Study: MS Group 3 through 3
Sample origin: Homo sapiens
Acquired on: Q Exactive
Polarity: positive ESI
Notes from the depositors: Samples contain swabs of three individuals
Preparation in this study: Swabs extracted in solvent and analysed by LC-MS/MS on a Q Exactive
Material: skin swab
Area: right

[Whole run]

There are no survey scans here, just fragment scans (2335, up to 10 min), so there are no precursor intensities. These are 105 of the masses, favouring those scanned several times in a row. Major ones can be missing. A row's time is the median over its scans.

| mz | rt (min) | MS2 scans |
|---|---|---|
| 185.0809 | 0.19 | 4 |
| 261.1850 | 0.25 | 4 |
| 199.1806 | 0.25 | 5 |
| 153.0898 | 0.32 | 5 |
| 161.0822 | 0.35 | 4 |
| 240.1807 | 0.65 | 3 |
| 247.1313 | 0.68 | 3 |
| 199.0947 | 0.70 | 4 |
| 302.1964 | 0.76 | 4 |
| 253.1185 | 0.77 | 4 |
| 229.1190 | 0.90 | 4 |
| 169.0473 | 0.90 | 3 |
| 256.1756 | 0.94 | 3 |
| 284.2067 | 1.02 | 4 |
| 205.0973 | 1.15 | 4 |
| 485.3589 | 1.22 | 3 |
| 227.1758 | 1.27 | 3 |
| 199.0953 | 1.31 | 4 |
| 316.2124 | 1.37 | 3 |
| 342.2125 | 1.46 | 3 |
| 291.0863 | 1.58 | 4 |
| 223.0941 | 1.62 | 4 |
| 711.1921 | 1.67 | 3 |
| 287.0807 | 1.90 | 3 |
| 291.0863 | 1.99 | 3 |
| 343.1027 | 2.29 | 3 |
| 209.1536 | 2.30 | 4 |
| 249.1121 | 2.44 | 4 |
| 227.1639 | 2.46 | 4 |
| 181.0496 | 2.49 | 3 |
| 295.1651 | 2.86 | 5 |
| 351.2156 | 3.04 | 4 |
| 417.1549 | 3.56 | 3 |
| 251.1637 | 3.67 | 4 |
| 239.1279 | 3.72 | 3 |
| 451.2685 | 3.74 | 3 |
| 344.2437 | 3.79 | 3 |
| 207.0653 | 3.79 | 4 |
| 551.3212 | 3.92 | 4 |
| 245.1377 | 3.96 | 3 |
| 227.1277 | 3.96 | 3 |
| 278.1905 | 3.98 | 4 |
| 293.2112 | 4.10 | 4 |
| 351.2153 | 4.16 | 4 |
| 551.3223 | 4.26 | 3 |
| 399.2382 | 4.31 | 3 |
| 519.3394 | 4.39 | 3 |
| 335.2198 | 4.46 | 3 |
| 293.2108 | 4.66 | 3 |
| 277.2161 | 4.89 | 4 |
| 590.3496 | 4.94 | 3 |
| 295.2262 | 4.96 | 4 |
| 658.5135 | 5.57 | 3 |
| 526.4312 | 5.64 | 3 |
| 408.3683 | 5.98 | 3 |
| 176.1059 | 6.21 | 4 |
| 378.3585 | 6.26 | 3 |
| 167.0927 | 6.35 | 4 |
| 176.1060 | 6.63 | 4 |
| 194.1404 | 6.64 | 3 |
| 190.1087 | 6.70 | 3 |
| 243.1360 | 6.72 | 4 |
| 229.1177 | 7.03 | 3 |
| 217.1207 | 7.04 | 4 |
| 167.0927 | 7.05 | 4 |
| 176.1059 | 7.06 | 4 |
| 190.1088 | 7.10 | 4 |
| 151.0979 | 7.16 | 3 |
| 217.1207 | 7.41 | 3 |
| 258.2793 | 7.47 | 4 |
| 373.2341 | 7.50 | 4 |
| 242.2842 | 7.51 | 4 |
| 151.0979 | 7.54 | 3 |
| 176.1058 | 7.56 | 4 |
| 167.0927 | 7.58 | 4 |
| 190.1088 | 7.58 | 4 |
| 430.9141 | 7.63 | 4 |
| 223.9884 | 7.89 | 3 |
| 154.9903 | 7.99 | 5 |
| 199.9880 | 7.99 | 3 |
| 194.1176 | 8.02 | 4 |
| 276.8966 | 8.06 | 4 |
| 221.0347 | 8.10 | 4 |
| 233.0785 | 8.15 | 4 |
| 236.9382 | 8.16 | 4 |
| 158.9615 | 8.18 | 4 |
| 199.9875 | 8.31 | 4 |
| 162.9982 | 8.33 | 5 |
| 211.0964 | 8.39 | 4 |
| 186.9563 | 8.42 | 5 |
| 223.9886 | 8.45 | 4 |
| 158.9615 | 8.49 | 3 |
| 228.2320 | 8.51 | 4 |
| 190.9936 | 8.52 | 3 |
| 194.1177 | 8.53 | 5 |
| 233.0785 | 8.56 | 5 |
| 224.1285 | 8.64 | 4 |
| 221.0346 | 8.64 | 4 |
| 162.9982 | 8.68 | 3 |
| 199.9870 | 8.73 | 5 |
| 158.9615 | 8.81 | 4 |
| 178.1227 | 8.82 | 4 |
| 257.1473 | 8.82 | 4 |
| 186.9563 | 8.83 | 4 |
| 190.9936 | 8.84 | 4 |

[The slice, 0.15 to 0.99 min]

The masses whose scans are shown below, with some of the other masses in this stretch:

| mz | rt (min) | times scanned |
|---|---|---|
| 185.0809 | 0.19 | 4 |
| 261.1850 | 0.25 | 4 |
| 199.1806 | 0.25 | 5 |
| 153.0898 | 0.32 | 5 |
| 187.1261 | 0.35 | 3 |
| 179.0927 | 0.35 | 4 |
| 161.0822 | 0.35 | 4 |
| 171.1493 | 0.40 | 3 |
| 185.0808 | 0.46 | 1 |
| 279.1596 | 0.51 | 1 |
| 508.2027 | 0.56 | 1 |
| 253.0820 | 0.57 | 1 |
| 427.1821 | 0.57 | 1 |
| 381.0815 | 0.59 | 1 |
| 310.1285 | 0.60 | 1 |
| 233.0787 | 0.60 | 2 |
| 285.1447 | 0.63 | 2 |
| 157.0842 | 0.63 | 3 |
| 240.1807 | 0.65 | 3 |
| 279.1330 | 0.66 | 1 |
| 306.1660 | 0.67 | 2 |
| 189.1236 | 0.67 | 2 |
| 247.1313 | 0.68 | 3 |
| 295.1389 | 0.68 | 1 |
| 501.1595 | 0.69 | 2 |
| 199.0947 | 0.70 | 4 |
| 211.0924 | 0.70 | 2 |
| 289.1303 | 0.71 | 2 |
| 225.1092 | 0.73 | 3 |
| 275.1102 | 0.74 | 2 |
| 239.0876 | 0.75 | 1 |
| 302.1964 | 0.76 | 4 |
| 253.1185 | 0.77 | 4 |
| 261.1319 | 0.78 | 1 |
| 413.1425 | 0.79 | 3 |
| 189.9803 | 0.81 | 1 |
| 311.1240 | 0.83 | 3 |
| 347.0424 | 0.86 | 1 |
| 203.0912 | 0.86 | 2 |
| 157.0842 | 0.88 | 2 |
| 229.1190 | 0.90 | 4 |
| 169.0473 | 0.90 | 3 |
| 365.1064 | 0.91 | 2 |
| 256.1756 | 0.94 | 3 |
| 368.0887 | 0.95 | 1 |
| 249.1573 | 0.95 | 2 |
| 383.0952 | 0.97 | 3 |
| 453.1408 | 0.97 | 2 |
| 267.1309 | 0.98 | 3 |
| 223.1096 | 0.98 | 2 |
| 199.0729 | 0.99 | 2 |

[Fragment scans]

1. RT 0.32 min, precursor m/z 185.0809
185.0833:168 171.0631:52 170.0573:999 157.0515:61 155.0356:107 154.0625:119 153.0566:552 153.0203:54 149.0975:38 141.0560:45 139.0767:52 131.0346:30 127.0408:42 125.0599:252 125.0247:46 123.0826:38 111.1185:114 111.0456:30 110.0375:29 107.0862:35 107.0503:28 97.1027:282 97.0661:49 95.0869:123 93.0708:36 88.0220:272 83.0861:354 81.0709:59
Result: Likely formula C9H12O4 ([M+H]+, ion C9H13O4+). Likely class: Phenols.
Peak assignments: 81.0709: C6H9+ | 83.0861: C6H11+ | 125.0599: C7H9O2+ loss of C2H4O2 | 170.0573: C8H10O4+• | 185.0833: C9H13O4+ (precursor)

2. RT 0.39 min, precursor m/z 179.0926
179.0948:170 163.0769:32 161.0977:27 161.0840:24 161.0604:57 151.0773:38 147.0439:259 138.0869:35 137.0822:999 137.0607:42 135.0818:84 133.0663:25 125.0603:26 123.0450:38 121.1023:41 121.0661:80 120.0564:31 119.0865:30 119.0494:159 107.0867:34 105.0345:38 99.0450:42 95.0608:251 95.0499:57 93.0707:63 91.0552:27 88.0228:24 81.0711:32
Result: Ion formula C8H11N4O+; adduct and structure open. This ion alone may not settle the call.
Peak assignments: 95.0499: C6H7O+ loss of C2H4N4 | 95.0608: C5H7N2+ loss of C3H4N2O | 137.0822: C6H9N4+ loss of C2H2O | 147.0439: C7H5N3O+• | 179.0948: C8H11N4O+ (precursor)

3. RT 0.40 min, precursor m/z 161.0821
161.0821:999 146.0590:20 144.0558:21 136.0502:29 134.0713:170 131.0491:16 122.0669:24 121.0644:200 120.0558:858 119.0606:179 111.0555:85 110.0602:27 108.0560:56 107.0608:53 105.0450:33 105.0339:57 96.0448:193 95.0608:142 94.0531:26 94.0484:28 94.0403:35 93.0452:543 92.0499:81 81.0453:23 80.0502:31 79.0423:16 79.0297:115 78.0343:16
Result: Ion formula C8H9N4+; adduct and structure open.
Peak assignments: 79.0297: C4H3N2+ loss of C4H6N2 | 92.0499: C6H6N+ loss of C2H3N3 | 93.0452: C5H5N2+ loss of C3H4N2 | 94.0403: C4H4N3+ loss of C4H5N | 95.0608: C5H7N2+ loss of C3H2N2 | 107.0608: C6H7N2+ loss of C2H2N2 | 108.0560: C5H6N3+ loss of C3H3N | 119.0606: C7H7N2+ loss of CH2N2 | 120.0558: C6H6N3+ loss of C2H3N | 121.0644: C6H7N3+• | 134.0713: C7H8N3+ loss of HCN | 161.0821: C8H9N4+ (precursor)

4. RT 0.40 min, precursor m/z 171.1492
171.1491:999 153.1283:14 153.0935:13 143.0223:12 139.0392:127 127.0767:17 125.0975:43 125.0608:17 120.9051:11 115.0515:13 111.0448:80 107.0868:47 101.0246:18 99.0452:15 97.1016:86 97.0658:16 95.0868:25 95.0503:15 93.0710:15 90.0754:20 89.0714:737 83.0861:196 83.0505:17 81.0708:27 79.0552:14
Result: Likely formula C9H18N2O ([M+H]+, ion C9H19N2O+).
Peak assignments: 83.0861: C6H11+ loss of C3H8N2O | 89.0714: C3H9N2O+ loss of C6H10 | 97.1016: C7H13+ loss of C2H6N2O | 171.1491: C9H19N2O+ (precursor)
Possible structures for C9H18N2O [M+H]+ (probability): 3-Cyclohexyl-1,1-dimethylurea, CN(C)C(=O)NC1CCCCC1, p=25% | 1-Cyclohexyl-3-ethylurea, CCNC(=O)NC1CCCCC1, p=5% | not listed, p=70%

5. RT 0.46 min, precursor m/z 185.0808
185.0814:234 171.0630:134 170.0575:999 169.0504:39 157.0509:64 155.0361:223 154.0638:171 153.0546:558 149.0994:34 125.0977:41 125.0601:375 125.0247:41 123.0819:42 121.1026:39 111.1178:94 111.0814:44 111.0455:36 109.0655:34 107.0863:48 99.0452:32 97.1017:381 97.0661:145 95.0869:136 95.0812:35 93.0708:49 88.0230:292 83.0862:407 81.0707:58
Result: Likely formula C9H12O4 ([M+H]+, ion C9H13O4+). Likely class: Phenols.
Peak assignments: 81.0707: C6H9+ | 83.0862: C6H11+ | 93.0708: C7H9+ loss of C2H4O4 | 97.1017: C7H13+ loss of C2O4 | 107.0863: C8H11+ loss of CH2O4 | 111.0814: C7H11O+ loss of C2H2O3 | 125.0601: C7H9O2+ loss of C2H4O2 | 153.0546: C8H9O3+ loss of CH4O | 170.0575: C8H10O4+• | 185.0814: C9H13O4+ (precursor)

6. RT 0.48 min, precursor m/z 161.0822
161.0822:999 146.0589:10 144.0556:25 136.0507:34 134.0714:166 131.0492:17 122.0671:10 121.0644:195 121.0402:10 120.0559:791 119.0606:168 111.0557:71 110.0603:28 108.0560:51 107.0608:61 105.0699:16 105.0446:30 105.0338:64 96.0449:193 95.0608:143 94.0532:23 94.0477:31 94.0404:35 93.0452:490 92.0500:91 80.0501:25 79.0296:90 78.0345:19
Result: Ion formula C8H9N4+; adduct and structure open.
Peak assignments: 79.0296: C4H3N2+ loss of C4H6N2 | 92.0500: C6H6N+ loss of C2H3N3 | 93.0452: C5H5N2+ loss of C3H4N2 | 94.0404: C4H4N3+ loss of C4H5N | 95.0608: C5H7N2+ loss of C3H2N2 | 107.0608: C6H7N2+ loss of C2H2N2 | 108.0560: C5H6N3+ loss of C3H3N | 119.0606: C7H7N2+ loss of CH2N2 | 120.0559: C6H6N3+ loss of C2H3N | 121.0644: C6H7N3+• | 134.0714: C7H8N3+ loss of HCN | 161.0822: C8H9N4+ (precursor)

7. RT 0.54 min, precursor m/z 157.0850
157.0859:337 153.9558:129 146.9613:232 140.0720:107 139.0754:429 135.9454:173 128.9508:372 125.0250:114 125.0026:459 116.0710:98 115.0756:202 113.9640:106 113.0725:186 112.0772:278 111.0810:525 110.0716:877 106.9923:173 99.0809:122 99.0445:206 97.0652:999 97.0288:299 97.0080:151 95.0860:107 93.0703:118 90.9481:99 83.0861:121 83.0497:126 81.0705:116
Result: Likely formula C8H12O3 ([M+H]+, ion C8H13O3+).
Peak assignments: 81.0705: C6H9+ loss of C2H4O3 | 83.0497: C5H7O+ loss of C3H6O2 | 83.0861: C6H11+ loss of C2H2O3 | 93.0703: C7H9+ loss of CH2O2 + H2O | 95.0860: C7H11+ loss of CH2O3 | 97.0288: C5H5O2+ loss of C3H8O | 97.0652: C6H9O+ loss of C2H4O2 | 99.0445: C5H7O2+ loss of C3H6O | 99.0809: C6H11O+ loss of C2H2O2 | 111.0810: C7H11O+ loss of CH2O2 | 115.0756: C6H11O2+ loss of C2H2O | 139.0754: C8H11O2+ loss of H2O | 157.0859: C8H13O3+ (precursor)

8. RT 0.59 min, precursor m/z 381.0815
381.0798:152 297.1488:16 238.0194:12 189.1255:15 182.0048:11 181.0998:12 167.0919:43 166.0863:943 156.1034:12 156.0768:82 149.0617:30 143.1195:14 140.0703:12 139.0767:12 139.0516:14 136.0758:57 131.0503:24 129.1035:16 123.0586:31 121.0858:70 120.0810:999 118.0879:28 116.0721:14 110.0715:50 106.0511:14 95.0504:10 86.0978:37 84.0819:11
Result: Fragments with one fitting formula: 156.0768 C6H10N3O2+, 120.0810 C8H10N+.

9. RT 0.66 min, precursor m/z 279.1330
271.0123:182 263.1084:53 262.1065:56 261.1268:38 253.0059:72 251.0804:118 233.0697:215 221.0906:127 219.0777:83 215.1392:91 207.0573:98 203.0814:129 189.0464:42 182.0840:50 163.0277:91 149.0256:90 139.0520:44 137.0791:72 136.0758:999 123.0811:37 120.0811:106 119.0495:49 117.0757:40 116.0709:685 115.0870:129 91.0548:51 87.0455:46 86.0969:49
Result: [M+H]+ of C14H18N2O4; a weak lead is tyrosyl-proline, NC(Cc1ccc(O)cc1)C(=O)N1CCCC1C(=O)O or something close to it. Likely class: Carboxylic acids and derivatives.
Peak assignments: 86.0969: C5H12N+ | 91.0548: C7H7+ | 115.0870: C5H11N2O+ | 116.0709: C5H10NO2+ | 119.0495: C8H7O+ | 120.0811: C8H10N+ | 136.0758: C8H10NO+ | 203.0814: C11H11N2O2+ loss of C3H8O2 | 219.0777: C11H11N2O3+ loss of C3H8O | 233.0697: C12H11NO4+•
Possible structures for C14H18N2O4 [M+H]+ (probability): tyrosyl-proline, NC(Cc1ccc(O)cc1)C(=O)N1CCCC1C(=O)O, p=36% | not listed, p=64%

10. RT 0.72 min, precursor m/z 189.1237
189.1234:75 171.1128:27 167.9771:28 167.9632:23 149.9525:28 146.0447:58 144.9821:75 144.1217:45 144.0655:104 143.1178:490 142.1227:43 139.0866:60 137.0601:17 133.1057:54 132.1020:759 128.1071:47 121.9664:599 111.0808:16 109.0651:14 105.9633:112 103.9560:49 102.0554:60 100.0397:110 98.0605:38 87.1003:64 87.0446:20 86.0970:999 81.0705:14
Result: Likely formula C8H16N2O3 ([M+H]+, ion C8H17N2O3+). Likely class: Carboxylic acids and derivatives.
Peak assignments: 86.0970: C5H12N+ | 100.0397: C4H6NO2+ loss of C4H11NO | 102.0554: C4H8NO2+ loss of C4H9NO | 128.1071: C7H14NO+ loss of CH3NO2 | 132.1020: C6H14NO2+ loss of C2H3NO | 139.0866: C7H11N2O+ | 143.1178: C7H15N2O+ loss of CH2O2 | 144.0655: C6H10NO3+ loss of C2H7N | 189.1234: C8H17N2O3+ (precursor)
Possible structures for C8H16N2O3 [M+H]+ (probability): Gly-Leu, CC(C)CC(NC(=O)CN)C(=O)O, p=21% | Gly-Ile, CCC(C)C(NC(=O)CN)C(=O)O, p=16% | not listed, p=63%

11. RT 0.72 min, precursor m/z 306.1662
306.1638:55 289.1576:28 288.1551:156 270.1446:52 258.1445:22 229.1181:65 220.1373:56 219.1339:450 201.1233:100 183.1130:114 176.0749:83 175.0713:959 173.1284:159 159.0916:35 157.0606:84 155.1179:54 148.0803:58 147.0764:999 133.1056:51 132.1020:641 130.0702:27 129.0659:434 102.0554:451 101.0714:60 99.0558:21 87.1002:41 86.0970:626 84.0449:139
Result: Likely formula C12H23N3O6 ([M+H]+, ion C12H24N3O6+). Likely class: Polypeptides.
Peak assignments: 84.0449: C4H6NO+ | 86.0970: C5H12N+ | 101.0714: C4H9N2O+ | 102.0554: C4H8NO2+ | 129.0659: C5H9N2O2+ | 132.1020: C6H14NO2+ | 147.0764: C5H11N2O3+ | 155.1179: C8H15N2O+ | 157.0606: C6H9N2O3+ | 173.1284: C8H17N2O2+ | 175.0713: C6H11N2O4+ | 183.1130: C9H15N2O2+ | 201.1233: C9H17N2O3+ | 219.1339: C9H19N2O4+ loss of C3H5NO2 | 229.1181: C10H17N2O4+ loss of C2H7NO2 | 270.1446: C12H20N3O4+ loss of 2 H2O | 288.1551: C12H22N3O5+ loss of H2O | 306.1638: C12H24N3O6+ (precursor)
Possible structures for C12H23N3O6 [M+H]+ (probability): Ser-Ser-Leu, CC(C)CC(NC(=O)C(CO)NC(=O)C(N)CO)C(=O)O, p=49% | Ser-Ser-Ile, CCC(C)C(NC(=O)C(CO)NC(=O)C(N)CO)C(=O)O, p=10% | not listed, p=41%

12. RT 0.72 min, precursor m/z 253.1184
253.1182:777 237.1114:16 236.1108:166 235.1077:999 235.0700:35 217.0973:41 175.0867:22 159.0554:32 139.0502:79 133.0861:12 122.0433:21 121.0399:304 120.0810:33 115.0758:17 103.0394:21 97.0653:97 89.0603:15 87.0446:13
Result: Likely formula C12H16N2O4 ([M+H]+, ion C12H17N2O4+).
Peak assignments: 97.0653: C6H9O+ | 121.0399: C6H5N2O+ | 139.0502: C6H7N2O2+ | 217.0973: C12H13N2O2+ loss of 2 H2O | 235.1077: C12H15N2O3+ loss of H2O | 253.1182: C12H17N2O4+ (precursor)

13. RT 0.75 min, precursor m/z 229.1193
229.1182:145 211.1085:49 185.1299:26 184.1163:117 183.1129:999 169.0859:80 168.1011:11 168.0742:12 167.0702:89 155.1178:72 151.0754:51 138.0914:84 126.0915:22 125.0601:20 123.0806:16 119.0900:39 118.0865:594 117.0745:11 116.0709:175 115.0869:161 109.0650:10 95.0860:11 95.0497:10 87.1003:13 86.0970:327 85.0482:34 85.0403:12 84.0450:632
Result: C10H16N2O4, [M+H]+: Pyroglutamylvaline or an isomer (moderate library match). CC(C)C(NC(=O)C1CCC(=O)N1)C(=O)O. Compound class: Organic acids and derivatives > Carboxylic acids and derivatives.
Peak assignments: 84.0450: C4H6NO+ | 86.0970: C5H12N+ | 116.0709: C5H10NO2+ | 118.0865: C5H12NO2+ | 138.0914: C8H12NO+ loss of C2H5NO3 | 155.1178: C8H15N2O+ loss of C2H2O3 | 183.1129: C9H15N2O2+ loss of CH2O2 | 211.1085: C10H15N2O3+ loss of H2O | 229.1182: C10H17N2O4+ (precursor)

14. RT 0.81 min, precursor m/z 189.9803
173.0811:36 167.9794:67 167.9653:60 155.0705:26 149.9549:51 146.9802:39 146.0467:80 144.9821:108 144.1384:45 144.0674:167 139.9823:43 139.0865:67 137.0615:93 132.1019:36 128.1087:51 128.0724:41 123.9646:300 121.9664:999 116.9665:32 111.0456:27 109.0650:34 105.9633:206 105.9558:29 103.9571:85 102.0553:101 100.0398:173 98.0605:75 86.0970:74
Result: Likely inorganic or metal-containing ion.

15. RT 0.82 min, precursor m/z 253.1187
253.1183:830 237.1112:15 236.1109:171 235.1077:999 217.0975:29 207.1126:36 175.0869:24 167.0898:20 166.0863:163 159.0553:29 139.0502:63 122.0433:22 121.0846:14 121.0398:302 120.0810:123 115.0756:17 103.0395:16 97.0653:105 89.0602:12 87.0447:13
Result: Likely formula C12H16N2O4 ([M+H]+, ion C12H17N2O4+).
Peak assignments: 97.0653: C6H9O+ | 120.0810: C8H10N+ | 121.0398: C6H5N2O+ | 139.0502: C6H7N2O2+ | 166.0863: C9H12NO2+ loss of C3H5NO2 | 235.1077: C12H15N2O3+ loss of H2O | 253.1183: C12H17N2O4+ (precursor)

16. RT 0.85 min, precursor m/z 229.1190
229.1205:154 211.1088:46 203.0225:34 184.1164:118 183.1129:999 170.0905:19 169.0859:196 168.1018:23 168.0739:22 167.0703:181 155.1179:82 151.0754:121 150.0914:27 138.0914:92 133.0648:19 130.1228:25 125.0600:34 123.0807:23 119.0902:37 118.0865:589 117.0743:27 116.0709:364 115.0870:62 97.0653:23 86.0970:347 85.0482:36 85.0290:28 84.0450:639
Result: Level 3: C10H16N2O4 | [M+H]+ | Pyroglutamylvaline or isomer | C1CC(=O)NC1C(=O)NC(C(=O)O)C(C)C. (Carboxylic acids and derivatives).
Peak assignments: 84.0450: C4H6NO+ | 86.0970: C5H12N+ | 116.0709: C5H10NO2+ | 118.0865: C5H12NO2+ | 138.0914: C8H12NO+ loss of C2H5NO3 | 155.1179: C8H15N2O+ loss of C2H2O3 | 183.1129: C9H15N2O2+ loss of CH2O2 | 211.1088: C10H15N2O3+ loss of H2O | 229.1205: C10H17N2O4+ (precursor)

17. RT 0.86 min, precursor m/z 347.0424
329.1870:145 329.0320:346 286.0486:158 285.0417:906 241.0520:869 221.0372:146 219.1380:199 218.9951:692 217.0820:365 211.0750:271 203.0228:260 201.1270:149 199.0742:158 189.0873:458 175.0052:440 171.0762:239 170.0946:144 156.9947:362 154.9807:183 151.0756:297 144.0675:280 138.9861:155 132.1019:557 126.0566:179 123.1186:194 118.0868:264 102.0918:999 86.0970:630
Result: Mass differences fit H2O to 329.0320. Fragments with one fitting formula: 118.0868 C5H12NO2+, 102.0918 C5H12NO+, 86.0970 C5H12N+.

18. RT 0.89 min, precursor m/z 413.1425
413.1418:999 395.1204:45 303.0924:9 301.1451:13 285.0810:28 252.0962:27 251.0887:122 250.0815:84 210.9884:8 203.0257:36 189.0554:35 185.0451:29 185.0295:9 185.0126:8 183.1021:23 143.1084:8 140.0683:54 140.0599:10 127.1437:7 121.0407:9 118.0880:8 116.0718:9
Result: Likely formula C17H26O10 ([M+Na]+, ion C17H26NaO10+).
Peak assignments: 183.1021: C10H15O3+ | 185.0295: C4H9O8+ | 185.0451: C8H9O5+ | 189.0554: C11H9O3+ | 250.0815: C11H15NaO5+• | 251.0887: C11H16NaO5+ | 285.0810: C9H17O10+ | 413.1418: C17H26NaO10+ (precursor)
Possible structures for C17H26O10 [M+Na]+ (probability): COc1cc(CC(O)CO)cc(OC)c1OC1OC(CO)C(O)C(O)C1O, p=26% | not listed, p=74%

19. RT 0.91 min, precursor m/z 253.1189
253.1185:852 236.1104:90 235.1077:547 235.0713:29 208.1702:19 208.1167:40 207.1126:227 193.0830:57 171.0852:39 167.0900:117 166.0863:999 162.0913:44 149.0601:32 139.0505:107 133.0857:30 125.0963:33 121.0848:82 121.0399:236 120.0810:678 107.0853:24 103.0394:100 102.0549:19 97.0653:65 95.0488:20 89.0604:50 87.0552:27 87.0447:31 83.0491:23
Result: Likely formula C12H16N2O4 ([M+H]+, ion C12H17N2O4+).
Peak assignments: 89.0604: C4H9O2+ | 97.0653: C6H9O+ | 103.0394: C4H7O3+ | 120.0810: C8H10N+ | 121.0399: C6H5N2O+ | 139.0505: C6H7N2O2+ | 162.0913: C10H12NO+ loss of C2H5NO3 | 166.0863: C9H12NO2+ loss of C3H5NO2 | 207.1126: C11H15N2O2+ loss of CH2O2 | 235.1077: C12H15N2O3+ loss of H2O | 253.1185: C12H17N2O4+ (precursor)

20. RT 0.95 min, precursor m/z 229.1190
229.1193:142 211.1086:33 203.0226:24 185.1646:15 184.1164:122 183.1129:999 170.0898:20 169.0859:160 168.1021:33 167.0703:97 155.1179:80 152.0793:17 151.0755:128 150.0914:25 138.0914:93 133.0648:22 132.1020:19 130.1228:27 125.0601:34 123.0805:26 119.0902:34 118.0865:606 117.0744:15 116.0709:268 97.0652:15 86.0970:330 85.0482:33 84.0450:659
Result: C10H16N2O4, [M+H]+: Pyroglutamylvaline or an isomer (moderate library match). CC(C)C(NC(=O)C1CCC(=O)N1)C(=O)O. (Carboxylic acids and derivatives).
Peak assignments: 84.0450: C4H6NO+ | 86.0970: C5H12N+ | 116.0709: C5H10NO2+ | 118.0865: C5H12NO2+ | 138.0914: C8H12NO+ loss of C2H5NO3 | 155.1179: C8H15N2O+ loss of C2H2O3 | 183.1129: C9H15N2O2+ loss of CH2O2 | 211.1086: C10H15N2O3+ loss of H2O | 229.1193: C10H17N2O4+ (precursor)

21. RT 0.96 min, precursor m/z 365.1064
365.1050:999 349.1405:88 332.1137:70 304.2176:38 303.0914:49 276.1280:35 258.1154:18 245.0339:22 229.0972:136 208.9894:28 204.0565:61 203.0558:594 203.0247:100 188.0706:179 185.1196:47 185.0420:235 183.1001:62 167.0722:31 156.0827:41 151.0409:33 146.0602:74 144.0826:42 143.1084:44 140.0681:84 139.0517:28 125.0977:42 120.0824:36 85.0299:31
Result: Ion formula C12H22NaO11+; adduct and structure open.
Peak assignments: 183.1001: C8H16NaO3+ | 185.0420: C6H10NaO5+ | 203.0558: C8H11O6+ | 303.0914: C9H19O11+ loss of C3H3Na | 365.1050: C12H22NaO11+ (precursor)

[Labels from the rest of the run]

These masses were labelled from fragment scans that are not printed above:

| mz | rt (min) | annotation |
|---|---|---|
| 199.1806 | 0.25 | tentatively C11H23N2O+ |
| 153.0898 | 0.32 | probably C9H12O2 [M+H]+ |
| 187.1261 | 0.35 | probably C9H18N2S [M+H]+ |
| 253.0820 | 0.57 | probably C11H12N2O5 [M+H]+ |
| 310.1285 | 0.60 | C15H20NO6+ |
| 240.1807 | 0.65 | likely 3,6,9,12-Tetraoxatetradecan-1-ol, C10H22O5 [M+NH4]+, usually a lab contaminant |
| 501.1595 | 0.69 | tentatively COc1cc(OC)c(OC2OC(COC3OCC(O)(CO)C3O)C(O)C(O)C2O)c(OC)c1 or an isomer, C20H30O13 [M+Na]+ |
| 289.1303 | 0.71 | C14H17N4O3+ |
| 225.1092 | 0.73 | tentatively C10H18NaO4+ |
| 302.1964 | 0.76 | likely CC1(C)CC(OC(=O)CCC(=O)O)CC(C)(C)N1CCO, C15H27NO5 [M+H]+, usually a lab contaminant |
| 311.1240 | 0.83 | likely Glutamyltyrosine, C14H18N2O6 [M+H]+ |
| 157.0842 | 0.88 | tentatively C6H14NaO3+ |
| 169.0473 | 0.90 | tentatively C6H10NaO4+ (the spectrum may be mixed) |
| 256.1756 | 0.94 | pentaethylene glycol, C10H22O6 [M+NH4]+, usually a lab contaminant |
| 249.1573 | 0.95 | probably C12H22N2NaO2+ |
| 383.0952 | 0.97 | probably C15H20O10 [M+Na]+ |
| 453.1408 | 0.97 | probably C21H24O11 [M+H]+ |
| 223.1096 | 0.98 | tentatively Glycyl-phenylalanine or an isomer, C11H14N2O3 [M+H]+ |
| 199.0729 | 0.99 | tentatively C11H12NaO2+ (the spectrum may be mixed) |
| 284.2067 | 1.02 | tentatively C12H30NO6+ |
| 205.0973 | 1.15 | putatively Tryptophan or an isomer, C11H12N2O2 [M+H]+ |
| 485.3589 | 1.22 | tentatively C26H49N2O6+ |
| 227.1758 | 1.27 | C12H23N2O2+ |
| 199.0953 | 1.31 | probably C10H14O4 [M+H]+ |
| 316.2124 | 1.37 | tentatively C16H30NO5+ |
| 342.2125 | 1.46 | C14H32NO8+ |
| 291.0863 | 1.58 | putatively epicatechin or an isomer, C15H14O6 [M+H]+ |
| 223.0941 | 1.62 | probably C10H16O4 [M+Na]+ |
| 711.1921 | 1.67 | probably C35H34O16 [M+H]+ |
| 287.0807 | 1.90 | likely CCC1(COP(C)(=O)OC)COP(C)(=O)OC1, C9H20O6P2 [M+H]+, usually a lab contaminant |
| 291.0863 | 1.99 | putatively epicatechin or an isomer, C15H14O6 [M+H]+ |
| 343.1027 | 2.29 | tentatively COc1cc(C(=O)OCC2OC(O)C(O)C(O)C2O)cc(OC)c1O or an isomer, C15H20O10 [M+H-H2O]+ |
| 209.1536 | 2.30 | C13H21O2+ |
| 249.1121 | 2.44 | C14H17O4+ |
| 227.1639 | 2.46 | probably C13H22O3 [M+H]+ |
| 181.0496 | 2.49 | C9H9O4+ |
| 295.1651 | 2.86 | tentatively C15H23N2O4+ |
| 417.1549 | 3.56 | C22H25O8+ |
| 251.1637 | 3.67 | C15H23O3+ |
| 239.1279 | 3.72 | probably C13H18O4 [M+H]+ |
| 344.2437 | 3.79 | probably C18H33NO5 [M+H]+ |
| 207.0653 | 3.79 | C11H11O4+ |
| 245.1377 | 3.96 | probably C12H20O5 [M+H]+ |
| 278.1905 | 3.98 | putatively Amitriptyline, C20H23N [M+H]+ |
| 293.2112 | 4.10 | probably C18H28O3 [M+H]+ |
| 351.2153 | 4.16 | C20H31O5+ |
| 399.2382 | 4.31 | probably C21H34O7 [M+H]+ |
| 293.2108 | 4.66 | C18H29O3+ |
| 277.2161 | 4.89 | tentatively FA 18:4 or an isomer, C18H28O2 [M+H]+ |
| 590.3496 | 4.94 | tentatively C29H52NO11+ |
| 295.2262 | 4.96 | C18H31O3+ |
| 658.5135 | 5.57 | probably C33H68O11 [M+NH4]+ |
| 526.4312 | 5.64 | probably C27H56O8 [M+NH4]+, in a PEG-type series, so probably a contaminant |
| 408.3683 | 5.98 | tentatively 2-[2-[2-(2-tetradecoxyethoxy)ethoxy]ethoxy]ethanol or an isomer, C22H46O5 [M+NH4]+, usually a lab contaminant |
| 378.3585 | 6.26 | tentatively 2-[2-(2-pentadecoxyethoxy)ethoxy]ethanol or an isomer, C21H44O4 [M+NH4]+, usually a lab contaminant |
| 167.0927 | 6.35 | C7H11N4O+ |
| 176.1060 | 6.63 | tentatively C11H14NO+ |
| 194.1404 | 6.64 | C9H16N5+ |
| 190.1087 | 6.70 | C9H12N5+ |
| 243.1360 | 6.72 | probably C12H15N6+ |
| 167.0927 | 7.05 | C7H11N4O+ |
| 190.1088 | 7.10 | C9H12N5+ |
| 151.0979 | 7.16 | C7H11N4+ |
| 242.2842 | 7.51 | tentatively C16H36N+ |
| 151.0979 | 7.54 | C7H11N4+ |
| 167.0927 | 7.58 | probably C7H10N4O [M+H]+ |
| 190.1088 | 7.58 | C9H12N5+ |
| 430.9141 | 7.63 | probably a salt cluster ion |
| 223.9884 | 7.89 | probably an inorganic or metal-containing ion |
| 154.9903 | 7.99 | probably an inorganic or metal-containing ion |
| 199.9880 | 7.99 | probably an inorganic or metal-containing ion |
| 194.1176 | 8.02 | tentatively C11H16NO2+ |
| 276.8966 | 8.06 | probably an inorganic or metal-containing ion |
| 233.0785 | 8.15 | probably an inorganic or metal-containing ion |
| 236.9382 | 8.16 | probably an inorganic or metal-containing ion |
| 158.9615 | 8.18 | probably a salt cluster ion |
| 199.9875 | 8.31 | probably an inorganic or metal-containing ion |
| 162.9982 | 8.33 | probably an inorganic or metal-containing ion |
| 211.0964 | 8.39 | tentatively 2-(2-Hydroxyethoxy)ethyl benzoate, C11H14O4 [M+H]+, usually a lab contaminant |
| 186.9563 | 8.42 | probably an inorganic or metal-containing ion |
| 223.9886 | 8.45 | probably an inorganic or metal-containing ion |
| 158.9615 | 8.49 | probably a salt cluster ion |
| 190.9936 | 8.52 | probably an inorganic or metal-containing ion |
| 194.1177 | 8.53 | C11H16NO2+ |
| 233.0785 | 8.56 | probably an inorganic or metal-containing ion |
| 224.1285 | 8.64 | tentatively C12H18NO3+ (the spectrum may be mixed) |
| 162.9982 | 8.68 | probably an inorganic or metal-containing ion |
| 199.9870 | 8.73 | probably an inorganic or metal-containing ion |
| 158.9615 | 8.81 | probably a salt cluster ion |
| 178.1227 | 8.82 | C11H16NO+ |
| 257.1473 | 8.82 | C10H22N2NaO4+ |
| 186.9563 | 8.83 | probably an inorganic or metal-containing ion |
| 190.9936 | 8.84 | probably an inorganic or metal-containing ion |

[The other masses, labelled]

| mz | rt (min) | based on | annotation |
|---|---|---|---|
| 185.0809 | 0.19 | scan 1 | probably C9H12O4 [M+H]+ |
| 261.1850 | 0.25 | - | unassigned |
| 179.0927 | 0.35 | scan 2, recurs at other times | probably C8H11N4O+ (perhaps background, or a peak's tail) |
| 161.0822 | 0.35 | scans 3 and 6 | C8H9N4+ |
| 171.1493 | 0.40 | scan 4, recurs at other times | probably C9H18N2O [M+H]+ (perhaps background, or a peak's tail) |
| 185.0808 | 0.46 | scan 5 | probably C9H12O4 [M+H]+ |
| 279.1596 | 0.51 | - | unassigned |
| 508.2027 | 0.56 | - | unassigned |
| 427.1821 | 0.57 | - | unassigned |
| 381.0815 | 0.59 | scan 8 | unassigned |
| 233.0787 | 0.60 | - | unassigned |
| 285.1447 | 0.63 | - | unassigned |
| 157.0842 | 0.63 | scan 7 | probably C8H12O3 [M+H]+ |
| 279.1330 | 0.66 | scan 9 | tentatively tyrosyl-proline or an isomer, C14H18N2O4 [M+H]+ |
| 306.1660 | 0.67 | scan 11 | probably C12H23N3O6 [M+H]+ |
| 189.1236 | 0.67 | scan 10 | probably C8H16N2O3 [M+H]+ |
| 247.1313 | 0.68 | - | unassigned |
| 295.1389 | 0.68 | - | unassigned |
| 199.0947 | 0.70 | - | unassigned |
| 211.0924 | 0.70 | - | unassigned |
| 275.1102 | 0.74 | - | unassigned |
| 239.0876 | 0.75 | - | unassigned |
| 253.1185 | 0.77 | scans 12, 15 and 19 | probably C12H16N2O4 [M+H]+ |
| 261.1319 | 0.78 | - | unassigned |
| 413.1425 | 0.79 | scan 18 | probably C17H26O10 [M+Na]+ |
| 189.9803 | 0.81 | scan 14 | probably an inorganic or metal-containing ion |
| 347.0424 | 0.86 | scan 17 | unassigned |
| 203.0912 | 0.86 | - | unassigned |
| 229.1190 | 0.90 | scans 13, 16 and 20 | tentatively Pyroglutamylvaline or an isomer, C10H16N2O4 [M+H]+ |
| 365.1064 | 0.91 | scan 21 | C12H22NaO11+ |
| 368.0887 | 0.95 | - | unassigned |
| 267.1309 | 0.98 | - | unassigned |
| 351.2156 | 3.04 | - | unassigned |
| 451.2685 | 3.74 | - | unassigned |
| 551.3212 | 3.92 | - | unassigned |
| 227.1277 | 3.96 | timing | probably [M+H-H2O]+ of the molecule that gives 245.1377 (C12H20O5) |
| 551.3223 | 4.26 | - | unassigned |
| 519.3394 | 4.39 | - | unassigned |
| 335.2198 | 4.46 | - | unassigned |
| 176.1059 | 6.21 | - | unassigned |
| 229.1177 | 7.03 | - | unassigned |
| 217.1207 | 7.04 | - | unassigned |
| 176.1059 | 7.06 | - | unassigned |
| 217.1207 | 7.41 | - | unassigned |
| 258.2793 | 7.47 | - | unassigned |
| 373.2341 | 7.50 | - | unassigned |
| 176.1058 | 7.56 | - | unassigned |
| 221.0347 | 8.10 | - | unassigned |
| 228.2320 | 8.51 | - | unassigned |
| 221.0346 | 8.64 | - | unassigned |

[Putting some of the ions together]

- At 3.96 min, 2 masses probably come from one molecule, C12H20O5: 245.1377 [M+H]+ and 227.1277 [M+H-H2O]+.